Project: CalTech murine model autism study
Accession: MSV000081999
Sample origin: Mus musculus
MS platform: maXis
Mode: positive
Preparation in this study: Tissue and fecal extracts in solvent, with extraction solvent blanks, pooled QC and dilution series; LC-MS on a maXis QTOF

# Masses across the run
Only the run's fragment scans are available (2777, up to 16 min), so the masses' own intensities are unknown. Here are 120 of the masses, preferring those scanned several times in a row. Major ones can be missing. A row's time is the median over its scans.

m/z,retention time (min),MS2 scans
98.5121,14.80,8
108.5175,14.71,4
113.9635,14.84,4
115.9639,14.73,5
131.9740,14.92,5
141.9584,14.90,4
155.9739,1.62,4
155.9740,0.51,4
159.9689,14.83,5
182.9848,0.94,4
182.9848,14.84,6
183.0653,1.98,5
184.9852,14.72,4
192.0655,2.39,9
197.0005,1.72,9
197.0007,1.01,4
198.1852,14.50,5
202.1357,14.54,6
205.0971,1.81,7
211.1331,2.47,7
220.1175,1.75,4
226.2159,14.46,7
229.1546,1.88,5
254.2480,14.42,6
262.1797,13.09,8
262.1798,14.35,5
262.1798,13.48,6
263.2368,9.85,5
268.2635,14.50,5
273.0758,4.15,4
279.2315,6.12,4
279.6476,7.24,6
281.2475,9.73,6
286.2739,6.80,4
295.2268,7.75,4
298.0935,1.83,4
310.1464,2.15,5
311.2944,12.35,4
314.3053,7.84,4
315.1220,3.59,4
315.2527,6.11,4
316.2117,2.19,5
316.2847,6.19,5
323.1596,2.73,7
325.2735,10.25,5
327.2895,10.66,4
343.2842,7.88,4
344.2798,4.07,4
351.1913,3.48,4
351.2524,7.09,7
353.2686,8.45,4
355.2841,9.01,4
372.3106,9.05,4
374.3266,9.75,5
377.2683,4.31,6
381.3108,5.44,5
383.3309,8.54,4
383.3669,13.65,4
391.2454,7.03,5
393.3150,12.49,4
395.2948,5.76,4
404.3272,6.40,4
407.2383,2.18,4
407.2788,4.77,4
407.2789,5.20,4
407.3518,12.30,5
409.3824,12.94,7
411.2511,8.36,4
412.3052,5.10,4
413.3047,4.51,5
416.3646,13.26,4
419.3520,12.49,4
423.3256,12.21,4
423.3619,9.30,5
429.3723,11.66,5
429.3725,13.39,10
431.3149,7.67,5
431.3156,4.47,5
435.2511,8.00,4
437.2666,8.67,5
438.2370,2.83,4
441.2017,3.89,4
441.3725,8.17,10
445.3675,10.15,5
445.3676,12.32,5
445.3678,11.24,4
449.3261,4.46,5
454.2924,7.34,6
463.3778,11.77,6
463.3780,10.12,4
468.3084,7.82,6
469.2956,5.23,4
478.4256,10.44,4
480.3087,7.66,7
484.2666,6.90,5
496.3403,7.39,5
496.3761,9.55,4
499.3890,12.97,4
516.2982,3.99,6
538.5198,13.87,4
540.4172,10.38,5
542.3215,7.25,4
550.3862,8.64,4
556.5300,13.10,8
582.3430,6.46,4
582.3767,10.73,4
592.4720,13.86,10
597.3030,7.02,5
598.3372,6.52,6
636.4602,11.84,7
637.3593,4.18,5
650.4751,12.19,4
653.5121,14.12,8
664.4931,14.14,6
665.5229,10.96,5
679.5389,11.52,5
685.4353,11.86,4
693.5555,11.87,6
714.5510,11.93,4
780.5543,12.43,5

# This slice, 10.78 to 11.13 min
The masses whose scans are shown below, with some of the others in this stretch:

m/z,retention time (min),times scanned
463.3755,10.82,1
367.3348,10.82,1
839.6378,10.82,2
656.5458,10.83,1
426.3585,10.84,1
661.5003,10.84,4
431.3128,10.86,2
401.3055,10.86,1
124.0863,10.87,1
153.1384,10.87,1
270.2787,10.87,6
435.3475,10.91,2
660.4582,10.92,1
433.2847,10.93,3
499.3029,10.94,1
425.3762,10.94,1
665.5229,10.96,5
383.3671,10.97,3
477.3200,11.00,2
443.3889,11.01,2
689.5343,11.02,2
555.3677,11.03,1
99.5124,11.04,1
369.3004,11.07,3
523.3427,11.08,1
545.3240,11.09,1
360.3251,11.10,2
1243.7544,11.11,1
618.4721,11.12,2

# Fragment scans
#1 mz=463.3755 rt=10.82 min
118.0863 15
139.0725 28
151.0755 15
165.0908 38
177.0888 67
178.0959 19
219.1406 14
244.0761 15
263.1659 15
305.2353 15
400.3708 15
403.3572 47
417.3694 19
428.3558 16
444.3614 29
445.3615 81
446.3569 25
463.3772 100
Ion formula probably C29H51O4+. This scan alone may not settle the call. Much of the strong signal is not assigned to this ion.

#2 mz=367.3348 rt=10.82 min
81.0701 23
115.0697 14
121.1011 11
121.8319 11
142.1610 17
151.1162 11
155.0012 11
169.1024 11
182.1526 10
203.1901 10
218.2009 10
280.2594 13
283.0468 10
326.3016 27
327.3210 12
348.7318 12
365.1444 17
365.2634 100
Fragments with one fitting formula: 121.1011 C9H13+, 81.0701 C6H9+.

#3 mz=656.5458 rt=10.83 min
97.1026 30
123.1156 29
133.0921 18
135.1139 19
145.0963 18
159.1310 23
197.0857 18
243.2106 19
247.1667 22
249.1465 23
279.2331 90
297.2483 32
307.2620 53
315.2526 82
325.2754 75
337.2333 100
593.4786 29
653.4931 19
Ion formula probably C38H74NO7+.

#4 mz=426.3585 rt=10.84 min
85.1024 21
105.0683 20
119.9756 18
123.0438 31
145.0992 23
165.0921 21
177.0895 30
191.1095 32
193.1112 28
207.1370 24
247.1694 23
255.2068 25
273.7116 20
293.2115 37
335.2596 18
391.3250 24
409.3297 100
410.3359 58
Ion formula probably C25H48NO4+. This scan alone may not settle the call.

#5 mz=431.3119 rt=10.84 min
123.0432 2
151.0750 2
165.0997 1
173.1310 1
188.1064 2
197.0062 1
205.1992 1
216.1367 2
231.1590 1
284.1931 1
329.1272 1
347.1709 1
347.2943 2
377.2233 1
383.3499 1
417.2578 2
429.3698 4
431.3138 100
Ion formula probably C25H44NaO4+. Another ion of the same compound would help confirm this.

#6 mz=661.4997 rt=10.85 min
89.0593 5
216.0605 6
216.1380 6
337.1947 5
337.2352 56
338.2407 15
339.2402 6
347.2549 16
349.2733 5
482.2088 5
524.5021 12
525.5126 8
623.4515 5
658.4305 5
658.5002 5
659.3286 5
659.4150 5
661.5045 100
Fragments with one fitting formula: 89.0593 C4H9O2+.

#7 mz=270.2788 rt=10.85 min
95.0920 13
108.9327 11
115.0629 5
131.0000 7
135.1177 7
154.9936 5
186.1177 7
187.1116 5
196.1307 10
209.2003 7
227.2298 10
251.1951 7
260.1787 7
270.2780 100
Ion formula probably C17H36NO+. This scan alone may not settle the call.

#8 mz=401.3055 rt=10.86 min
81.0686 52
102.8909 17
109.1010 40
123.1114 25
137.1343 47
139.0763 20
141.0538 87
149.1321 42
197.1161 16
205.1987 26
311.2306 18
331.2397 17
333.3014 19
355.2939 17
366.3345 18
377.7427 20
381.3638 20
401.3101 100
Fragments with one fitting formula: 149.1321 C11H17+, 109.1010 C8H13+.

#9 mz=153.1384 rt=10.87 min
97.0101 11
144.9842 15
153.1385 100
Composition C9H17N2+; not identified further. This scan alone may not settle the call.

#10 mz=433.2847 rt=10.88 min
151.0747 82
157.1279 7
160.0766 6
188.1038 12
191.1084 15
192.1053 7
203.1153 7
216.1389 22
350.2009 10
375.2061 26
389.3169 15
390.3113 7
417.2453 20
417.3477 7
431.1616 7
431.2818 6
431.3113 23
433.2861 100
Ion formula probably C28H37N2O2+. Estimated probability 0.59.
Fragment ions:
151.0747 C9H11O2+
216.1389 C14H18NO+
375.2061 C24H27N2O2+

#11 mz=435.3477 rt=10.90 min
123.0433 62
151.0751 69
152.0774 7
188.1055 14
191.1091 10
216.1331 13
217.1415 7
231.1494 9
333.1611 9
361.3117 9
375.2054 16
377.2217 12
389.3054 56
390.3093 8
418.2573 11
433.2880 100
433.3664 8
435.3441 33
Ion formula probably C27H47O4+. Estimated probability 0.58.
Fragment ions:
123.0433 C7H7O2+
151.0751 C9H11O2+
389.3054 C25H41O3+
435.3441 C27H47O4+ (precursor)

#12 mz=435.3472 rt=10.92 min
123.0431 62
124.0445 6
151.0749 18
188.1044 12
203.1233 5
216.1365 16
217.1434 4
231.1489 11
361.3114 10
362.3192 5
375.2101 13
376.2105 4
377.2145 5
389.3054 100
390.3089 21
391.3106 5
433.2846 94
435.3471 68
Ion formula probably C27H47O4+. Estimated probability 0.58.
Fragment ions:
123.0431 C7H7O2+
151.0749 C9H11O2+
217.1434 C11H21O4+
389.3054 C25H41O3+
435.3471 C27H47O4+ (precursor)

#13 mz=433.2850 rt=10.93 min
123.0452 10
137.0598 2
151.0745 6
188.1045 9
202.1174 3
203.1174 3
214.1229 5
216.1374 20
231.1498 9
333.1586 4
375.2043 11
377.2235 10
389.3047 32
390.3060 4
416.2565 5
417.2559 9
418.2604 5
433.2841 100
Likely formula C28H36N2O2 ([M+H]+, ion C28H37N2O2+).

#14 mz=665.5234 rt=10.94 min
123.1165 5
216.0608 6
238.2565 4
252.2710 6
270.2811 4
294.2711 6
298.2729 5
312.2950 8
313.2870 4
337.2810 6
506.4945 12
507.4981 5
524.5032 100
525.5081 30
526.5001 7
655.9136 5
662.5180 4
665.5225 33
Likely formula C35H73N2O7P ([M+H]+, ion C35H74N2O7P+). This scan alone may not settle the call. Estimated probability 0.78.
Fragment ions:
123.1165 C9H15+
298.2729 C18H36NO2+
506.4945 C33H64NO2+
524.5032 C33H66NO3+
665.5225 C35H74N2O7P+ (precursor)

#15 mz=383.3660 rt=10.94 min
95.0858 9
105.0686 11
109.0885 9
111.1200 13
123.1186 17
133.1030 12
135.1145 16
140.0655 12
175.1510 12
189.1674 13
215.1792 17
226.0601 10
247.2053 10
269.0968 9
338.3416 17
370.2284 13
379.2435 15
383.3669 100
Composition C28H47+; not identified further. This scan alone may not settle the call.

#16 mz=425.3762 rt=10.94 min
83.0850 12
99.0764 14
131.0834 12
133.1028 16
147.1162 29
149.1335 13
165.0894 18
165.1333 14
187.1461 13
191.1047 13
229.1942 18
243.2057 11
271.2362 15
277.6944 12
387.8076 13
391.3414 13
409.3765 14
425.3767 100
Ion formula probably C30H49O+. This scan alone may not settle the call.

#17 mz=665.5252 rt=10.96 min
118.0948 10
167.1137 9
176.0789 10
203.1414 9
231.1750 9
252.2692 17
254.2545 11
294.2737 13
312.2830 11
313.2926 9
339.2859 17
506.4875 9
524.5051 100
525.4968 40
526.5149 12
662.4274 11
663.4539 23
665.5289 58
Mass differences fit C2H8NO4P to 524.5051.

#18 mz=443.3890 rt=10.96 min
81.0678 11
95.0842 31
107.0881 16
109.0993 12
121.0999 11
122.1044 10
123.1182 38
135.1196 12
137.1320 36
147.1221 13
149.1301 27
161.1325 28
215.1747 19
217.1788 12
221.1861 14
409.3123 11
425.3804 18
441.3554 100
Ion formula probably C30H51O2+. Much of the strong signal is not assigned to this ion.

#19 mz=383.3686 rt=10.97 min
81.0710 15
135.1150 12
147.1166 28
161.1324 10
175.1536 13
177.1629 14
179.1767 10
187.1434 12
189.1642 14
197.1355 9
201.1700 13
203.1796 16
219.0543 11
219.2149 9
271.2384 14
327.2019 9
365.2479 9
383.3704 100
Fragments with one fitting formula: 161.1324 C12H17+, 147.1166 C11H15+.

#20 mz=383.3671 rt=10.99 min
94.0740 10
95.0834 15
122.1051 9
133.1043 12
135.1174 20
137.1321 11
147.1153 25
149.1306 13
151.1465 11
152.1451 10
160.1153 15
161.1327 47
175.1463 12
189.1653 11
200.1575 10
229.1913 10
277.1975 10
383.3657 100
Composition C28H47+; not identified further.

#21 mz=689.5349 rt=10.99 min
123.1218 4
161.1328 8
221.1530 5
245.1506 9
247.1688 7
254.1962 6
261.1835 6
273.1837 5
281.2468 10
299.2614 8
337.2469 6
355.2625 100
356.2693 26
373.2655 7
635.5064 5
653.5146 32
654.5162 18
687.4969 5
Likely formula C42H72O7 ([M+H]+, ion C42H73O7+). Estimated probability 0.77.
Structure candidates for C42H72O7 [M+H]+, most likely first:
CCCCCCC(O)CC=CCCCCCCCC(=O)OC1CCC2(C)C(C1)CC(O)C1C2CC(O)C2(C)C(C(C)CCC(=O)O)CCC12 (in silico): 0.11
other: 0.89
Fragment ions:
161.1328 C12H17+
221.1530 C14H21O2+
247.1688 C16H23O2+
281.2468 C18H33O2+
355.2625 C24H35O2+
653.5146 C42H69O5+

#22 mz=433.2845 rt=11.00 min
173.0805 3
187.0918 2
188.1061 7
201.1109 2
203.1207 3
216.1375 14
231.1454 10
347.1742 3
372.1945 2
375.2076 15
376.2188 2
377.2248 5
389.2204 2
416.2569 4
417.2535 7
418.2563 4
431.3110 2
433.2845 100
Ion formula probably C28H37N2O2+. This scan alone may not settle the call. Estimated probability 0.73.
Structure candidates for C28H36N2O2 [M+H]+, most likely first:
CCOc1ccc2c(c1)C(C)=CC(C)(C)N2c1cc(OCC)cc2c1NC(C)(C)C=C2C: 0.24
other: 0.76
Fragment ions:
188.1061 C12H14NO+
216.1375 C14H18NO+
347.1742 C22H23N2O2+
375.2076 C24H27N2O2+
416.2569 C28H34NO2+
417.2535 C27H33N2O2+
433.2845 C28H37N2O2+ (precursor)

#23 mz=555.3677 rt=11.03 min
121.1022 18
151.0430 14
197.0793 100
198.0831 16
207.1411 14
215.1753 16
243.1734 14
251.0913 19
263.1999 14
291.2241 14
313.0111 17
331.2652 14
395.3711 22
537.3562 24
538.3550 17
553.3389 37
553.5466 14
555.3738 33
Ion formula probably C34H51O6+. This scan alone may not settle the call. Much of the strong signal is not assigned to this ion.

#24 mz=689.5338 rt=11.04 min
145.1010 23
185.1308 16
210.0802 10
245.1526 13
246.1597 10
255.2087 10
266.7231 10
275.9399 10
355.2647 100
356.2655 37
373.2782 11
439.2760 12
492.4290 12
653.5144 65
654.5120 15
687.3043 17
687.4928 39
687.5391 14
Ion formula probably C42H73O7+. This scan alone may not settle the call.

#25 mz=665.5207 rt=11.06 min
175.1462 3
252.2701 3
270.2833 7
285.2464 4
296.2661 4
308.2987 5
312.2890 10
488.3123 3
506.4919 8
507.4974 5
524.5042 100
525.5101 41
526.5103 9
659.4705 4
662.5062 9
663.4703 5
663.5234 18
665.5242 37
Likely formula C35H73N2O7P ([M+H]+, ion C35H74N2O7P+). Estimated probability 0.93.
Fragment ions:
312.2890 C19H38NO2+
506.4919 C33H64NO2+
524.5042 C33H66NO3+
665.5242 C35H74N2O7P+ (precursor)

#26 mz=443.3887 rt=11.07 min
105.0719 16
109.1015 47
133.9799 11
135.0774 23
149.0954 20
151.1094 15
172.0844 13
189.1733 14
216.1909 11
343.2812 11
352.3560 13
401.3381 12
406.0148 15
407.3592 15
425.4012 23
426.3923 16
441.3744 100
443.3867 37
Ion formula probably C30H51O2+.

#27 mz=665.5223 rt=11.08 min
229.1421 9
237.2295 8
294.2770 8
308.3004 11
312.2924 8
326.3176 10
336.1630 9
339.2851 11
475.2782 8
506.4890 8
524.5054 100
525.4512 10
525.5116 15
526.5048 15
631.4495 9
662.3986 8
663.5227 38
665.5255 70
Likely formula C35H73N2O7P ([M+H]+, ion C35H74N2O7P+). Estimated probability 0.92. Class: Organic phosphoric acids and derivatives. This scan alone may not settle the call.
Fragment ions:
524.5054 C33H66NO3+
665.5255 C35H74N2O7P+ (precursor)

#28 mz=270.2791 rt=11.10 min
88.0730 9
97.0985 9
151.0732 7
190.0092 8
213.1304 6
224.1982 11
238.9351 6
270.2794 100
Ion formula probably C17H36NO+. This scan alone may not settle the call.

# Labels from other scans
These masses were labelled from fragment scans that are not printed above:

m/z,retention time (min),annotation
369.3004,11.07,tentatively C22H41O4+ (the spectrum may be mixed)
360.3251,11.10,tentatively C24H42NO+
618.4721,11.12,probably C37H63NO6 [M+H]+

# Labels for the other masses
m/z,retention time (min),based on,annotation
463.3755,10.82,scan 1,tentatively C29H51O4+ (the spectrum may be mixed)
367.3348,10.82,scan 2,unknown
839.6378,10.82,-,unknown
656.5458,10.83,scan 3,tentatively C38H74NO7+
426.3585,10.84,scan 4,tentatively C25H48NO4+
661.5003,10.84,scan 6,unknown
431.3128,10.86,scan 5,tentatively C25H44NaO4+
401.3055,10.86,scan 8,unknown
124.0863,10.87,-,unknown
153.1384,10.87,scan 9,probably C9H17N2+
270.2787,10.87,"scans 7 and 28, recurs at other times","tentatively C17H36NO+ (perhaps background, or a peak's tail)"
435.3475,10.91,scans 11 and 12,tentatively C27H47O4+
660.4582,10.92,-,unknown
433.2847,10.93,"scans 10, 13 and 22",probably C28H36N2O2 [M+H]+
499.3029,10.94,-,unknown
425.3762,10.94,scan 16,tentatively C30H49O+
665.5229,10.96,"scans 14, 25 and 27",probably C35H73N2O7P [M+H]+
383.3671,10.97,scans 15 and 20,probably C28H47+
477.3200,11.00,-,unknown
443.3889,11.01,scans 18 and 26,tentatively C30H51O2+ (the spectrum may be mixed)
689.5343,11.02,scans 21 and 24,probably C42H72O7 [M+H]+
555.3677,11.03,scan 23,tentatively C34H51O6+ (the spectrum may be mixed)
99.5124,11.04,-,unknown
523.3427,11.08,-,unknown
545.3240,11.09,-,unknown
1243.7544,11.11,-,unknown